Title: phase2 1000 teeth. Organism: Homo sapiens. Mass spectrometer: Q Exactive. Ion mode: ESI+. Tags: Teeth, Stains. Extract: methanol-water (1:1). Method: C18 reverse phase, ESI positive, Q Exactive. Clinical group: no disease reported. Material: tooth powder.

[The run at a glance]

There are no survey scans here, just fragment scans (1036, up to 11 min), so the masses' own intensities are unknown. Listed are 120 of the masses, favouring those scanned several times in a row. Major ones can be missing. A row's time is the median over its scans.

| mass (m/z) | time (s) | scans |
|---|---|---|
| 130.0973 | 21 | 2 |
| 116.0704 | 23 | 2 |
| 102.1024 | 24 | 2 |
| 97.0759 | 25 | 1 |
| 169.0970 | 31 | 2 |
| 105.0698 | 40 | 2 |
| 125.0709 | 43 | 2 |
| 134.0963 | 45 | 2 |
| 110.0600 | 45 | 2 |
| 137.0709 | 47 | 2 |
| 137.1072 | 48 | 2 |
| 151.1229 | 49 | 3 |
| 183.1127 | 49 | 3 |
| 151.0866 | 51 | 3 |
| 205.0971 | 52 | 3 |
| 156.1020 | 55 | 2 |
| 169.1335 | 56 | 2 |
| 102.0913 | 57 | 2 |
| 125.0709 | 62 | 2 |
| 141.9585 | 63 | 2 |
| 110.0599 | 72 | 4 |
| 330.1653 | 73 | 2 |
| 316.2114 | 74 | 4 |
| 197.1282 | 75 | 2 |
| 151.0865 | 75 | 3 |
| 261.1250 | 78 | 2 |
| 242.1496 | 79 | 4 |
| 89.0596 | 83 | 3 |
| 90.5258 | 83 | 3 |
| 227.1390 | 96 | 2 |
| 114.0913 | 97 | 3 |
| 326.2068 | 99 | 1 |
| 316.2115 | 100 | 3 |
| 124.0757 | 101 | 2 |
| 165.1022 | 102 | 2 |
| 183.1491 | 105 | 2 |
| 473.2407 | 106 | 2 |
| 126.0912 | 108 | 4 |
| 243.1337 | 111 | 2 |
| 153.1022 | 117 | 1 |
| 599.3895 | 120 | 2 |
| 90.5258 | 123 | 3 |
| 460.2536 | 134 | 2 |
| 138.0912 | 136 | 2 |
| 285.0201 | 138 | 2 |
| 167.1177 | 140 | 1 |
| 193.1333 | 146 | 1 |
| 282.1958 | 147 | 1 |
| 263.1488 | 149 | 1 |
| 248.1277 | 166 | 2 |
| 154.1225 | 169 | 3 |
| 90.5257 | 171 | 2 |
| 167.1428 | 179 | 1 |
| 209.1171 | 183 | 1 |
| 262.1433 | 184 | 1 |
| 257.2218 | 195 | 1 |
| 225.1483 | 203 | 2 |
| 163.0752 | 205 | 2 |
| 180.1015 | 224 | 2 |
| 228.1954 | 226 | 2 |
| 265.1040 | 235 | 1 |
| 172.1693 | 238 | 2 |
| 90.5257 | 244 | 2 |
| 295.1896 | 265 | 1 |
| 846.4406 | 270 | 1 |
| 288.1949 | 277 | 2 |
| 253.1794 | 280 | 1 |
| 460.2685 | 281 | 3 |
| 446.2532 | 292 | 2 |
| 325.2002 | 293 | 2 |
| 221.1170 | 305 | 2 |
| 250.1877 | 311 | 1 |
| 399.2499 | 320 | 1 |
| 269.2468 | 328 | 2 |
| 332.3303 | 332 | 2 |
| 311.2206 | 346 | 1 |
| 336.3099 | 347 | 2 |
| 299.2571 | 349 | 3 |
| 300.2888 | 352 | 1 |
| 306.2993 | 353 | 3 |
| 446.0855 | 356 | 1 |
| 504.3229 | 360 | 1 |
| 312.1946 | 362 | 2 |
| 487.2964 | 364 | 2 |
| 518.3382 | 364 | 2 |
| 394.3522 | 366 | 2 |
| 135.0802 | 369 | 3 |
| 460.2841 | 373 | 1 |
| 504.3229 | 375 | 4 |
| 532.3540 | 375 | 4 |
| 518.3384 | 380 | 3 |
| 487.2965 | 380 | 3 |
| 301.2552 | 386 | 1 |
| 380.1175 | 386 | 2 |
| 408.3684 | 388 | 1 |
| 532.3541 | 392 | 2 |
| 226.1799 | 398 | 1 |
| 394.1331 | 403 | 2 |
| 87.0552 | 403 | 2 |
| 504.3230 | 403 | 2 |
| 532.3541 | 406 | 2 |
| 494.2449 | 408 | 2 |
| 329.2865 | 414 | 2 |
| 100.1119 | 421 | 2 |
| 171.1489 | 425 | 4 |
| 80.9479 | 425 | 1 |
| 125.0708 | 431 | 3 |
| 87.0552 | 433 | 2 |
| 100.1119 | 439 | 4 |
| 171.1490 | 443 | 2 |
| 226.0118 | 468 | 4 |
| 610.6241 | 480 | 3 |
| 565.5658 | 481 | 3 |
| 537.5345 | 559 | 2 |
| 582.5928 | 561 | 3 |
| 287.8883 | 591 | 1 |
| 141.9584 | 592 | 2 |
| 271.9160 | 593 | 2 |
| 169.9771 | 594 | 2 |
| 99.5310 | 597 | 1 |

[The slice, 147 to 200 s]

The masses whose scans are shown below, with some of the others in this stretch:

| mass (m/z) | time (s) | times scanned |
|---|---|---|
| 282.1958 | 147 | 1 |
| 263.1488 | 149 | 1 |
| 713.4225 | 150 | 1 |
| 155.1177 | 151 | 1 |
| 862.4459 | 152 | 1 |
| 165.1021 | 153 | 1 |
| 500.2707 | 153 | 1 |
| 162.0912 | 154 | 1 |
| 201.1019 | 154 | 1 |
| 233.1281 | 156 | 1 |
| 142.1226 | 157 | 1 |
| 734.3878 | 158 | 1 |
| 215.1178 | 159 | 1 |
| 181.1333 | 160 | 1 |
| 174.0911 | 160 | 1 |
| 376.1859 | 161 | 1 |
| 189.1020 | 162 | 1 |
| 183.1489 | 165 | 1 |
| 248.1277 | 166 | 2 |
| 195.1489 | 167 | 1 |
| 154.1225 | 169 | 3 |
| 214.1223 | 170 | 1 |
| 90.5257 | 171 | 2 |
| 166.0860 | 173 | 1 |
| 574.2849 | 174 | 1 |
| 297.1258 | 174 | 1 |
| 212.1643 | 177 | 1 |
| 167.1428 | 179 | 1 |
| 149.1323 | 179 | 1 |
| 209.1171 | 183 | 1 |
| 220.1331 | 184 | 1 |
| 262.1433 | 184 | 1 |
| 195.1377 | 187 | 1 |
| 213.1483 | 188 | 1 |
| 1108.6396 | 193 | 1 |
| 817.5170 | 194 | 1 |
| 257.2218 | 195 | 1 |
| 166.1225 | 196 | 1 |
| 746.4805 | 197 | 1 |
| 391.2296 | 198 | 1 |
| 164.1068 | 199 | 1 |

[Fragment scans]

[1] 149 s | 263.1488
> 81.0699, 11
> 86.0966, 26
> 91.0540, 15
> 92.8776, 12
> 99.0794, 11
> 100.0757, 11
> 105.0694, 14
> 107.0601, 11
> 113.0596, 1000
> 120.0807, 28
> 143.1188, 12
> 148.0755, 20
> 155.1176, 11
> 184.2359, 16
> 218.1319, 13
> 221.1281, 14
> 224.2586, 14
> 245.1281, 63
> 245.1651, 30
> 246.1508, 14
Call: Likely formula C12H22O6 ([M+H]+, ion C12H23O6+). Confidence 0.97.
Assigned peaks:
113.0596 C6H9O2+ (C6H14O4 lost)
Possible structures for C12H22O6 [M+H]+ (probability):
CC=CC(=O)OCCOCCOCCOCCO (22%)
O=C(OCCOCCOCCOCCO)C1CC1 (in silico) (13%)
C=C(C)C(=O)OCCOCCOCCOCCO (8%)
not listed (57%)

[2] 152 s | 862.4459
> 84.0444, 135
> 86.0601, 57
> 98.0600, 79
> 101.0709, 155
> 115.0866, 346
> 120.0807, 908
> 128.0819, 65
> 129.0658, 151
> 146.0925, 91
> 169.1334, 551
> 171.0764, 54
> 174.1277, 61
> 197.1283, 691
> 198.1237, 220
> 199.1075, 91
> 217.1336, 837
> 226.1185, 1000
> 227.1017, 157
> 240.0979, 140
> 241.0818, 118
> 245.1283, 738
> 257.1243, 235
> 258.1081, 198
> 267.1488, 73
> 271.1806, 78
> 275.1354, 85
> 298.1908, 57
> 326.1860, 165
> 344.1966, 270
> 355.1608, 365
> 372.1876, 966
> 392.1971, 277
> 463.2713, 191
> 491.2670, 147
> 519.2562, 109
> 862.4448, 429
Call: Likely formula C43H59N9O10 ([M+H]+, ion C43H60N9O10+). Confidence 0.94.
Assigned peaks:
862.4448 C43H60N9O10+ (precursor)
344.1966 C19H26N3O3+
326.1860 C19H24N3O2+
298.1908 C18H24N3O+
271.1806 C17H23N2O+
267.1488 C17H19N2O+
258.1081 C10H16N3O5+
245.1283 C14H17N2O2+
227.1017 C10H15N2O4+
226.1185 C10H16N3O3+
217.1336 C13H17N2O+
199.1075 C9H15N2O3+
198.1237 C9H16N3O2+
197.1283 C10H17N2O2+
174.1277 C12H16N+
171.0764 C7H11N2O3+
169.1334 C9H17N2O+
146.0925 C5H12N3O2+
129.0658 C5H9N2O2+
128.0819 C5H10N3O+
120.0807 C8H10N+
115.0866 C5H11N2O+
101.0709 C4H9N2O+
98.0600 C5H8NO+
86.0601 C4H8NO+
84.0444 C4H6NO+
Possible structures for C43H59N9O10 [M+H]+ (probability):
CC(C)C(N)C(=O)N1CCCC1C(=O)NC(Cc1ccccc1)C(=O)NC(Cc1ccccc1)C(=O)N1CCCC1C(=O)NC(CCC(N)=O)C(=O)NC(CCC(N)=O)C(=O)O (in silico) (21%)
not listed (79%)

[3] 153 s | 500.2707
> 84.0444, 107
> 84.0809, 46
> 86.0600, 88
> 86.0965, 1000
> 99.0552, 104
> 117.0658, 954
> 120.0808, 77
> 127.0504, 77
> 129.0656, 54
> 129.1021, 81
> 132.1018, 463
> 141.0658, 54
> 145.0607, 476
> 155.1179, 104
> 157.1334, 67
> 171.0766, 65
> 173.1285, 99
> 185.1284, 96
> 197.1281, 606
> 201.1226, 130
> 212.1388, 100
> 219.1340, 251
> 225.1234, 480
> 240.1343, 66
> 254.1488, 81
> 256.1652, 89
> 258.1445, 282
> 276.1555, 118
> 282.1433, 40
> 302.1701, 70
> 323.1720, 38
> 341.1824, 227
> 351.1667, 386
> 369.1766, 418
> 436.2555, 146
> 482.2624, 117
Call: Likely formula C22H37N5O8 ([M+H]+, ion C22H38N5O8+). Confidence 0.99. Class: Polypeptides.
Assigned peaks:
482.2624 C22H36N5O7+ (H2O lost)
436.2555 C21H34N5O5+ (CH2O2 + H2O lost)
369.1766 C16H25N4O6+ (C6H13NO2 lost)
351.1667 C16H23N4O5+ (C6H15NO3 lost)
341.1824 C15H25N4O5+ (C7H13NO3 lost)
302.1701 C13H24N3O5+ (C9H14N2O3 lost)
282.1433 C13H20N3O4+
276.1555 C11H22N3O5+
258.1445 C11H20N3O4+
256.1652 C12H22N3O3+
254.1488 C12H20N3O3+
240.1343 C11H18N3O3+
225.1234 C11H17N2O3+
219.1340 C9H19N2O4+
212.1388 C10H18N3O2+
201.1226 C9H17N2O3+
197.1281 C10H17N2O2+
185.1284 C9H17N2O2+
173.1285 C8H17N2O2+
171.0766 C7H11N2O3+
157.1334 C8H17N2O+
155.1179 C8H15N2O+
145.0607 C5H9N2O3+
141.0658 C6H9N2O2+
132.1018 C6H14NO2+
129.1021 C6H13N2O+
129.0656 C5H9N2O2+
127.0504 C5H7N2O2+
120.0808 C8H10N+
117.0658 C4H9N2O2+
99.0552 C4H7N2O+
86.0965 C5H12N+
86.0600 C4H8NO+
84.0809 C5H10N+
84.0444 C4H6NO+

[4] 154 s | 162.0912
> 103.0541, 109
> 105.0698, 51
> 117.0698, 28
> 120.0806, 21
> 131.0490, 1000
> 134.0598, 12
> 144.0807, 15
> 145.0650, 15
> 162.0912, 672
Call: Composition C10H12NO+; not identified further. Confidence 1.00.
Assigned peaks:
162.0912 C10H12NO+ (precursor)
131.0490 C9H7O+ (CH5N lost)
105.0698 C8H9+ (C2H3NO lost)
103.0541 C8H7+ (C2H5NO lost)

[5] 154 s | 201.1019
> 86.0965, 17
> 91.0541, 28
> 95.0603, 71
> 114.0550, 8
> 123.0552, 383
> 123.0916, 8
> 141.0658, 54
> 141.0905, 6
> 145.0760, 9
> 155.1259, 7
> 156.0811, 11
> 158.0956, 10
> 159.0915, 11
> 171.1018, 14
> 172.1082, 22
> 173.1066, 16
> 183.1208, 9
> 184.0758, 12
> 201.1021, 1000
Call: Likely formula C12H12N2O ([M+H]+, ion C12H13N2O+). Confidence 0.97.
Assigned peaks:
201.1021 C12H13N2O+ (precursor)
173.1066 C11H13N2+ (CO lost)
123.0552 C6H7N2O+ (C6H6 lost)
95.0603 C5H7N2+ (C7H6O lost)
91.0541 C7H7+ (C5H6N2O lost)
Possible structures for C12H12N2O [M+H]+ (probability):
3-benzyl-5-methyl-1H-pyrazin-2-one, Cc1c[nH]c(=O)c(Cc2ccccc2)n1 (19%)
Cc1cnc(Cc2ccccc2)c(=O)[nH]1 (in silico) (4%)
not listed (77%)

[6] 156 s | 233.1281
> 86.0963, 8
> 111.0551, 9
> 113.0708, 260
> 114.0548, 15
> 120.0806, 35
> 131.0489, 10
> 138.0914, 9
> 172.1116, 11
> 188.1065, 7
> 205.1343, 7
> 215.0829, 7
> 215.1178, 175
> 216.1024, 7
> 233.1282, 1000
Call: Likely formula C13H16N2O2 ([M+H]+, ion C13H17N2O2+). Confidence 0.72.
Assigned peaks:
233.1282 C13H17N2O2+ (precursor)
215.1178 C13H15N2O+ (H2O lost)
172.1116 C12H14N+ (CH3NO2 lost)
120.0806 C8H10N+ (C5H7NO2 lost)
114.0548 C5H8NO2+ (C8H9N lost)
113.0708 C5H9N2O+ (C8H8O lost)

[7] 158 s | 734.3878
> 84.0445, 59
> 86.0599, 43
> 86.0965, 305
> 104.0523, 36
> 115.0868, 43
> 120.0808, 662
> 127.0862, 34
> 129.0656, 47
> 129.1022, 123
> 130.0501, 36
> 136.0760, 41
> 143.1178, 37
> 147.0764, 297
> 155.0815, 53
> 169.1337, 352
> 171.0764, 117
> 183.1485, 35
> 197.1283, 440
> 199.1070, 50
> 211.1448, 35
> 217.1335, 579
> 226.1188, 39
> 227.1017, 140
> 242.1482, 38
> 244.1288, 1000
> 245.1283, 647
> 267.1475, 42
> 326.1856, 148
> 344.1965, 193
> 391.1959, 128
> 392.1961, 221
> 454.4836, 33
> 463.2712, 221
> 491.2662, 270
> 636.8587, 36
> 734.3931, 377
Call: Likely formula C38H51N7O8 ([M+H]+, ion C38H52N7O8+). Confidence 0.94. Class: Carboxylic acids and derivatives.
Assigned peaks:
734.3931 C38H52N7O8+ (precursor)
392.1961 C23H26N3O3+
344.1965 C19H26N3O3+
326.1856 C19H24N3O2+
245.1283 C14H17N2O2+
244.1288 C10H18N3O4+
227.1017 C10H15N2O4+
217.1335 C13H17N2O+
199.1070 C9H15N2O3+
197.1283 C10H17N2O2+
171.0764 C7H11N2O3+
169.1337 C9H17N2O+
155.0815 C7H11N2O2+
147.0764 C5H11N2O3+
136.0760 C8H10NO+
129.1022 C6H13N2O+
129.0656 C5H9N2O2+
120.0808 C8H10N+
115.0868 C5H11N2O+
86.0965 C5H12N+
86.0599 C4H8NO+
84.0445 C4H6NO+
Possible structures for C38H51N7O8 [M+H]+ (probability):
CC(C)C(N)C(=O)N1CCCC1C(=O)NC(Cc1ccccc1)C(=O)NC(Cc1ccccc1)C(=O)N1CCCC1C(=O)NC(CCC(N)=O)C(=O)O (in silico) (21%)
not listed (79%)

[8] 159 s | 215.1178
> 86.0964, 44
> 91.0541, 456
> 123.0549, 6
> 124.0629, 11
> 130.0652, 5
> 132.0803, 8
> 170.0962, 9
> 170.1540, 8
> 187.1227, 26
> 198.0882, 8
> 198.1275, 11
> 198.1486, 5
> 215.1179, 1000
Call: Composition C13H15N2O+; not identified further. Confidence 0.97.
Assigned peaks:
215.1179 C13H15N2O+ (precursor)
187.1227 C12H15N2+ (CO lost)
91.0541 C7H7+ (C6H8N2O lost)

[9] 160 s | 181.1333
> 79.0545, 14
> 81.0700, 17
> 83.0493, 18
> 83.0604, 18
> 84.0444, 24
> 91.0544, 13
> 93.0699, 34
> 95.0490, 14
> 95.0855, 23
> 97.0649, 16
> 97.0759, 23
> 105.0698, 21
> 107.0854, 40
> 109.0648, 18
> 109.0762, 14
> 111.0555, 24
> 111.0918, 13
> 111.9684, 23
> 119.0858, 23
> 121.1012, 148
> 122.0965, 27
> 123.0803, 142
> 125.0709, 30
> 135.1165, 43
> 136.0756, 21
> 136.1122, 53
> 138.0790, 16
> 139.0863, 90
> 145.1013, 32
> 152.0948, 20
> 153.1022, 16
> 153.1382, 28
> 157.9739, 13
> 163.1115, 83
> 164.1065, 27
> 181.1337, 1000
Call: Composition C10H17N2O+; not identified further. Confidence 0.99.
Assigned peaks:
181.1337 C10H17N2O+ (precursor)
164.1065 C10H14NO+ (NH3 lost)
153.1382 C9H17N2+ (CO lost)
153.1022 C8H13N2O+ (C2H4 lost)
152.0948 C8H12N2O+•
139.0863 C7H11N2O+ (C3H6 lost)
138.0790 C7H10N2O+•
136.1122 C9H14N+ (CH3NO lost)
136.0756 C8H10NO+ (C2H7N lost)
125.0709 C6H9N2O+ (C4H8 lost)
123.0803 C8H11O+ (C2H6N2 lost)
122.0965 C8H12N+ (C2H5NO lost)
121.1012 C9H13+ (CH4N2O lost)
119.0858 C9H11+ (CH6N2O lost)
111.0918 C6H11N2+ (C4H6O lost)
111.0555 C5H7N2O+ (C5H10 lost)
109.0762 C6H9N2+ (C4H8O lost)
109.0648 C7H9O+ (C3H8N2 lost)
107.0854 C8H11+ (C2H6N2O lost)
105.0698 C8H9+ (C2H8N2O lost)
97.0759 C5H9N2+ (C5H8O lost)
97.0649 C6H9O+ (C4H8N2 lost)
95.0855 C7H11+ (C3H6N2O lost)
95.0490 C6H7O+ (C4H10N2 lost)
93.0699 C7H9+ (C3H8N2O lost)
91.0544 C7H7+ (C3H10N2O lost)
84.0444 C4H6NO+ (C6H11N lost)
83.0604 C4H7N2+ (C6H10O lost)
83.0493 C5H7O+ (C5H10N2 lost)
81.0700 C6H9+ (C4H8N2O lost)
79.0545 C6H7+ (C4H10N2O lost)

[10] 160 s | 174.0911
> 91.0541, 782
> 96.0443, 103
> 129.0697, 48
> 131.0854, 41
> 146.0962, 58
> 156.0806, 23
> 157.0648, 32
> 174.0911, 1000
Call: Likely formula C11H11NO ([M+H]+, ion C11H12NO+). Confidence 0.93.
Assigned peaks:
174.0911 C11H12NO+ (precursor)
157.0648 C11H9O+ (NH3 lost)
146.0962 C10H12N+ (CO lost)
131.0854 C10H11+ (HNCO lost)
129.0697 C10H9+ (CH3NO lost)
96.0443 C5H6NO+ (C6H6 lost)
91.0541 C7H7+ (C4H5NO lost)

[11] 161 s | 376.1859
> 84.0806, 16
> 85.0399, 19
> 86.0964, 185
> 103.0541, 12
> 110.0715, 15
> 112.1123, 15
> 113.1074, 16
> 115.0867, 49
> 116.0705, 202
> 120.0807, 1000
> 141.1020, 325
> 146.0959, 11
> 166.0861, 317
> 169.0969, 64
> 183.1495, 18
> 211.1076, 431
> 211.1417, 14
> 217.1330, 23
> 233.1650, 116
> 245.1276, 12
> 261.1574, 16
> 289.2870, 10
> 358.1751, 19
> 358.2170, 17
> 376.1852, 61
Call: Likely formula C19H25N3O5 ([M+H]+, ion C19H26N3O5+). Confidence 0.96.
Assigned peaks:
376.1852 C19H26N3O5+ (precursor)
233.1650 C14H21N2O+ (C5H5NO4 lost)
211.1076 C10H15N2O3+ (C9H11NO2 lost)
169.0969 C8H13N2O2+
166.0861 C9H12NO2+
141.1020 C7H13N2O+
120.0807 C8H10N+
116.0705 C5H10NO2+
115.0867 C5H11N2O+
86.0964 C5H12N+
Possible structures for C19H25N3O5 [M+H]+ (probability):
CC(C)CC1NC(=O)C(CC(=O)NC(Cc2ccccc2)C(=O)O)NC1=O (in silico) (22%)
not listed (78%)

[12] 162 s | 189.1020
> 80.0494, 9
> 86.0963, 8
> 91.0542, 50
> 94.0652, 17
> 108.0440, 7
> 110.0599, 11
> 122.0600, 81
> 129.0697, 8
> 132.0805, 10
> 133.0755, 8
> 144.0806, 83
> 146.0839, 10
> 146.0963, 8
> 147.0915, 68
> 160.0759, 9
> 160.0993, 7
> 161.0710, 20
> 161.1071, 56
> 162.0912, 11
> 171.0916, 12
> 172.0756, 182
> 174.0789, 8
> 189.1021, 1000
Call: Composition C11H13N2O+; not identified further. Confidence 0.99.
Assigned peaks:
189.1021 C11H13N2O+ (precursor)
172.0756 C11H10NO+ (NH3 lost)
171.0916 C11H11N2+ (H2O lost)
162.0912 C10H12NO+ (HCN lost)
161.1071 C10H13N2+ (CO lost)
161.0710 C9H9N2O+ (C2H4 lost)
160.0759 C10H10NO+ (CH3N lost)
147.0915 C9H11N2+ (C2H2O lost)
146.0963 C10H12N+ (HNCO lost)
144.0806 C10H10N+ (CH3NO lost)
133.0755 C8H9N2+ (C3H4O lost)
132.0805 C9H10N+ (C2H3NO lost)
129.0697 C10H9+ (CH4N2O lost)
122.0600 C7H8NO+ (C4H5N lost)
110.0599 C6H8NO+ (C5H5N lost)
94.0652 C6H8N+ (C5H5NO lost)
91.0542 C7H7+ (C4H6N2O lost)
80.0494 C5H6N+ (C6H7NO lost)

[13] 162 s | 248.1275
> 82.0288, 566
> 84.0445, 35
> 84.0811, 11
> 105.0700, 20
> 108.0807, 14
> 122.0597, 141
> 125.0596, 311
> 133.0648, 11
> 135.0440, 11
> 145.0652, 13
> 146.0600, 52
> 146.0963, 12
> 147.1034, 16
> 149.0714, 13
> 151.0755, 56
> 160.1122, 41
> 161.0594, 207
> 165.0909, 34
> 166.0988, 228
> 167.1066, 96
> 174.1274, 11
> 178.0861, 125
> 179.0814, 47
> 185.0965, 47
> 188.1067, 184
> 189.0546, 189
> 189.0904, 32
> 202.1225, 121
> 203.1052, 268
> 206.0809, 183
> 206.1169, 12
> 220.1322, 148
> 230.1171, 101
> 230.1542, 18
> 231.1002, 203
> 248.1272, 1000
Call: Likely formula C14H17NO3 ([M+H]+, ion C14H18NO3+). Confidence 0.93.
Assigned peaks:
248.1272 C14H18NO3+ (precursor)
231.1002 C14H15O3+ (NH3 lost)
230.1171 C14H16NO2+ (H2O lost)
220.1322 C13H18NO2+ (CO lost)
206.0809 C11H12NO3+ (C3H6 lost)
202.1225 C13H16NO+ (CH2O2 lost)
189.0904 C12H13O2+ (C2H5NO lost)
189.0546 C11H9O3+ (C3H9N lost)
188.1067 C12H14NO+ (C2H4O2 lost)
185.0965 C13H13O+ (CH5NO2 lost)
178.0861 C10H12NO2+ (C4H6O lost)
167.1066 C10H15O2+ (C4H3NO lost)
166.0988 C10H14O2+•
165.0909 C10H13O2+ (C4H5NO lost)
161.0594 C10H9O2+ (C4H9NO lost)
160.1122 C11H14N+ (C3H4O3 lost)
151.0755 C9H11O2+ (C5H7NO lost)
146.0600 C9H8NO+ (C5H10O2 lost)
125.0596 C7H9O2+ (C7H9NO lost)
122.0597 C7H8NO+ (C7H10O2 lost)
84.0445 C4H6NO+ (C10H12O2 lost)
82.0288 C4H4NO+ (C10H14O2 lost)

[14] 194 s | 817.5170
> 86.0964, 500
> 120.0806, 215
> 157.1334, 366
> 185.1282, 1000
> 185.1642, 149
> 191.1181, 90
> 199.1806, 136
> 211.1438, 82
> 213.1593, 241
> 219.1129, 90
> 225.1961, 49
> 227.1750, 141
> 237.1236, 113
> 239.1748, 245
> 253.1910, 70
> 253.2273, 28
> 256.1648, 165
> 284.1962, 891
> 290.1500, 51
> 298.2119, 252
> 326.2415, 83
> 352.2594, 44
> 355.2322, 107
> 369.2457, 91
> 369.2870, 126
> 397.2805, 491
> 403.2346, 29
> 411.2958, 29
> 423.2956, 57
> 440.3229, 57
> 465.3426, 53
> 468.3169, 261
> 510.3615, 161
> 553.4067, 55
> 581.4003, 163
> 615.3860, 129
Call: Likely formula C41H68N8O9 ([M+H]+, ion C41H69N8O9+). Confidence 0.98. Class: Polypeptides.
Assigned peaks:
369.2870 C19H37N4O3+
369.2457 C13H33N6O6+
352.2594 C19H34N3O3+
298.2119 C15H28N3O3+
290.1500 C15H20N3O3+
284.1962 C14H26N3O3+
256.1648 C12H22N3O3+
253.1910 C14H25N2O2+
239.1748 C13H23N2O2+
237.1236 C12H17N2O3+
227.1750 C12H23N2O2+
225.1961 C13H25N2O+
219.1129 C12H15N2O2+
213.1593 C11H21N2O2+
211.1438 C11H19N2O2+
199.1806 C11H23N2O+
191.1181 C11H15N2O+
185.1642 C10H21N2O+
185.1282 C9H17N2O2+
157.1334 C8H17N2O+
120.0806 C8H10N+
86.0964 C5H12N+

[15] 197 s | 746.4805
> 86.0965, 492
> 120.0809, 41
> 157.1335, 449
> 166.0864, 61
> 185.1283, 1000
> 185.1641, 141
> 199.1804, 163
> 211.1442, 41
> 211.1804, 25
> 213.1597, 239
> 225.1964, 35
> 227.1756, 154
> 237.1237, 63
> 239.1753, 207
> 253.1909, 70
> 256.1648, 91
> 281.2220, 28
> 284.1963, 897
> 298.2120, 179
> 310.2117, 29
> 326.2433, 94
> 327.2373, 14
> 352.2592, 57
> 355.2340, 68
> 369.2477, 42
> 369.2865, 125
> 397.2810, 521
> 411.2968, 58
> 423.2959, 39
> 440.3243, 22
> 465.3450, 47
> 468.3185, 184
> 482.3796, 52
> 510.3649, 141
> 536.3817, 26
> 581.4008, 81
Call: Likely formula C38H63N7O8 ([M+H]+, ion C38H64N7O8+). Confidence 0.99.
Assigned peaks:
581.4008 C29H53N6O6+ (C9H11NO2 lost)
510.3649 C26H48N5O5+
468.3185 C23H42N5O5+
369.2865 C19H37N4O3+
352.2592 C19H34N3O3+
326.2433 C17H32N3O3+
298.2120 C15H28N3O3+
284.1963 C14H26N3O3+
256.1648 C12H22N3O3+
253.1909 C14H25N2O2+
239.1753 C13H23N2O2+
237.1237 C12H17N2O3+
227.1756 C12H23N2O2+
213.1597 C11H21N2O2+
211.1442 C11H19N2O2+
199.1804 C11H23N2O+
185.1641 C10H21N2O+
185.1283 C9H17N2O2+
166.0864 C9H12NO2+
157.1335 C8H17N2O+
120.0809 C8H10N+
86.0965 C5H12N+

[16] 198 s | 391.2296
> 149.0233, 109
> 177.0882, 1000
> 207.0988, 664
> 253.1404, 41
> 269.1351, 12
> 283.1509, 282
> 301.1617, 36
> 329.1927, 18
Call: Neutral formula C15H30N6O6 ([M+H]+); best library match Hexa(methoxymethyl)melamine, SMILES COCN(COC)c1nc(N(COC)COC)nc(N(COC)COC)n1. (Organic nitrogen compounds > Organonitrogen compounds).
Assigned peaks:
329.1927 C13H25N6O4+ (C2H6O2 lost)
301.1617 C11H21N6O4+ (C4H10O2 lost)
253.1404 C9H21N2O6+ (C6H10N4 lost)
207.0988 C8H11N6O+
177.0882 C7H9N6+

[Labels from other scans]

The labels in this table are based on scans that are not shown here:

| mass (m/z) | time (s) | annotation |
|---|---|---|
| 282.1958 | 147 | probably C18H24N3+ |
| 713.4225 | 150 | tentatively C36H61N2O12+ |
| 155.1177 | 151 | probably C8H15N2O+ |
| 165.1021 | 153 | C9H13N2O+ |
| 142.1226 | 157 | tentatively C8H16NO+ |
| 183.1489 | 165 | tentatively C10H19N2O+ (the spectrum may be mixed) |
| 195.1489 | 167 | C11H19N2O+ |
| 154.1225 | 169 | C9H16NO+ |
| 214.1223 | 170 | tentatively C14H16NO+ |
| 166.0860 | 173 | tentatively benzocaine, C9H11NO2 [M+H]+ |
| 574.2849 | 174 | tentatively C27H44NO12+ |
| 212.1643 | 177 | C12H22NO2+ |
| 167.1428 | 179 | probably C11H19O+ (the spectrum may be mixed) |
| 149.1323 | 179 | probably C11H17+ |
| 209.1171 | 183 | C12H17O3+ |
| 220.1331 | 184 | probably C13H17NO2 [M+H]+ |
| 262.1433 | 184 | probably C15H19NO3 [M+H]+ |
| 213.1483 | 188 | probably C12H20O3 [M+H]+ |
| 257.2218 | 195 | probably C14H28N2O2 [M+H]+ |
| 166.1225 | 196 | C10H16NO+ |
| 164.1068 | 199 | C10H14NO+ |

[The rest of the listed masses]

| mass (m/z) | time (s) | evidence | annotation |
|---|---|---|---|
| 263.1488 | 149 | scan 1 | probably C12H22O6 [M+H]+ |
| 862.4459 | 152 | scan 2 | probably C43H59N9O10 [M+H]+ |
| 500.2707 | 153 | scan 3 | probably C22H37N5O8 [M+H]+ |
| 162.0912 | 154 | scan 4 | C10H12NO+ |
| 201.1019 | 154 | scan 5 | probably C12H12N2O [M+H]+ |
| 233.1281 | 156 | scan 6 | probably C13H16N2O2 [M+H]+ |
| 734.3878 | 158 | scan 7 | probably C38H51N7O8 [M+H]+ |
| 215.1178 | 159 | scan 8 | C13H15N2O+ |
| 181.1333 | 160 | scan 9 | C10H17N2O+ |
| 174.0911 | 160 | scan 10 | probably C11H11NO [M+H]+ |
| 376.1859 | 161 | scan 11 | probably C19H25N3O5 [M+H]+ |
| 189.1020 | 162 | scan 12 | C11H13N2O+ |
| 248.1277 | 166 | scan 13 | probably C14H17NO3 [M+H]+ |
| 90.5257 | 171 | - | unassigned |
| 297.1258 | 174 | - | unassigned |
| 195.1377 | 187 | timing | probably [M+H-H2O]+ of the molecule that gives 213.1483 (C12H20O3) |
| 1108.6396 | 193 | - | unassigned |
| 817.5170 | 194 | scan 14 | probably C41H68N8O9 [M+H]+ |
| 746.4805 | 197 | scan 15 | probably C38H63N7O8 [M+H]+ |
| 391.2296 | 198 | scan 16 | putatively Hexa(methoxymethyl)melamine, C15H30N6O6 [M+H]+, usually a lab contaminant |

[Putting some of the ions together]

- At 188 s, 2 masses probably come from one molecule, C12H20O3: 213.1483 [M+H]+ and 195.1377 [M+H-H2O]+.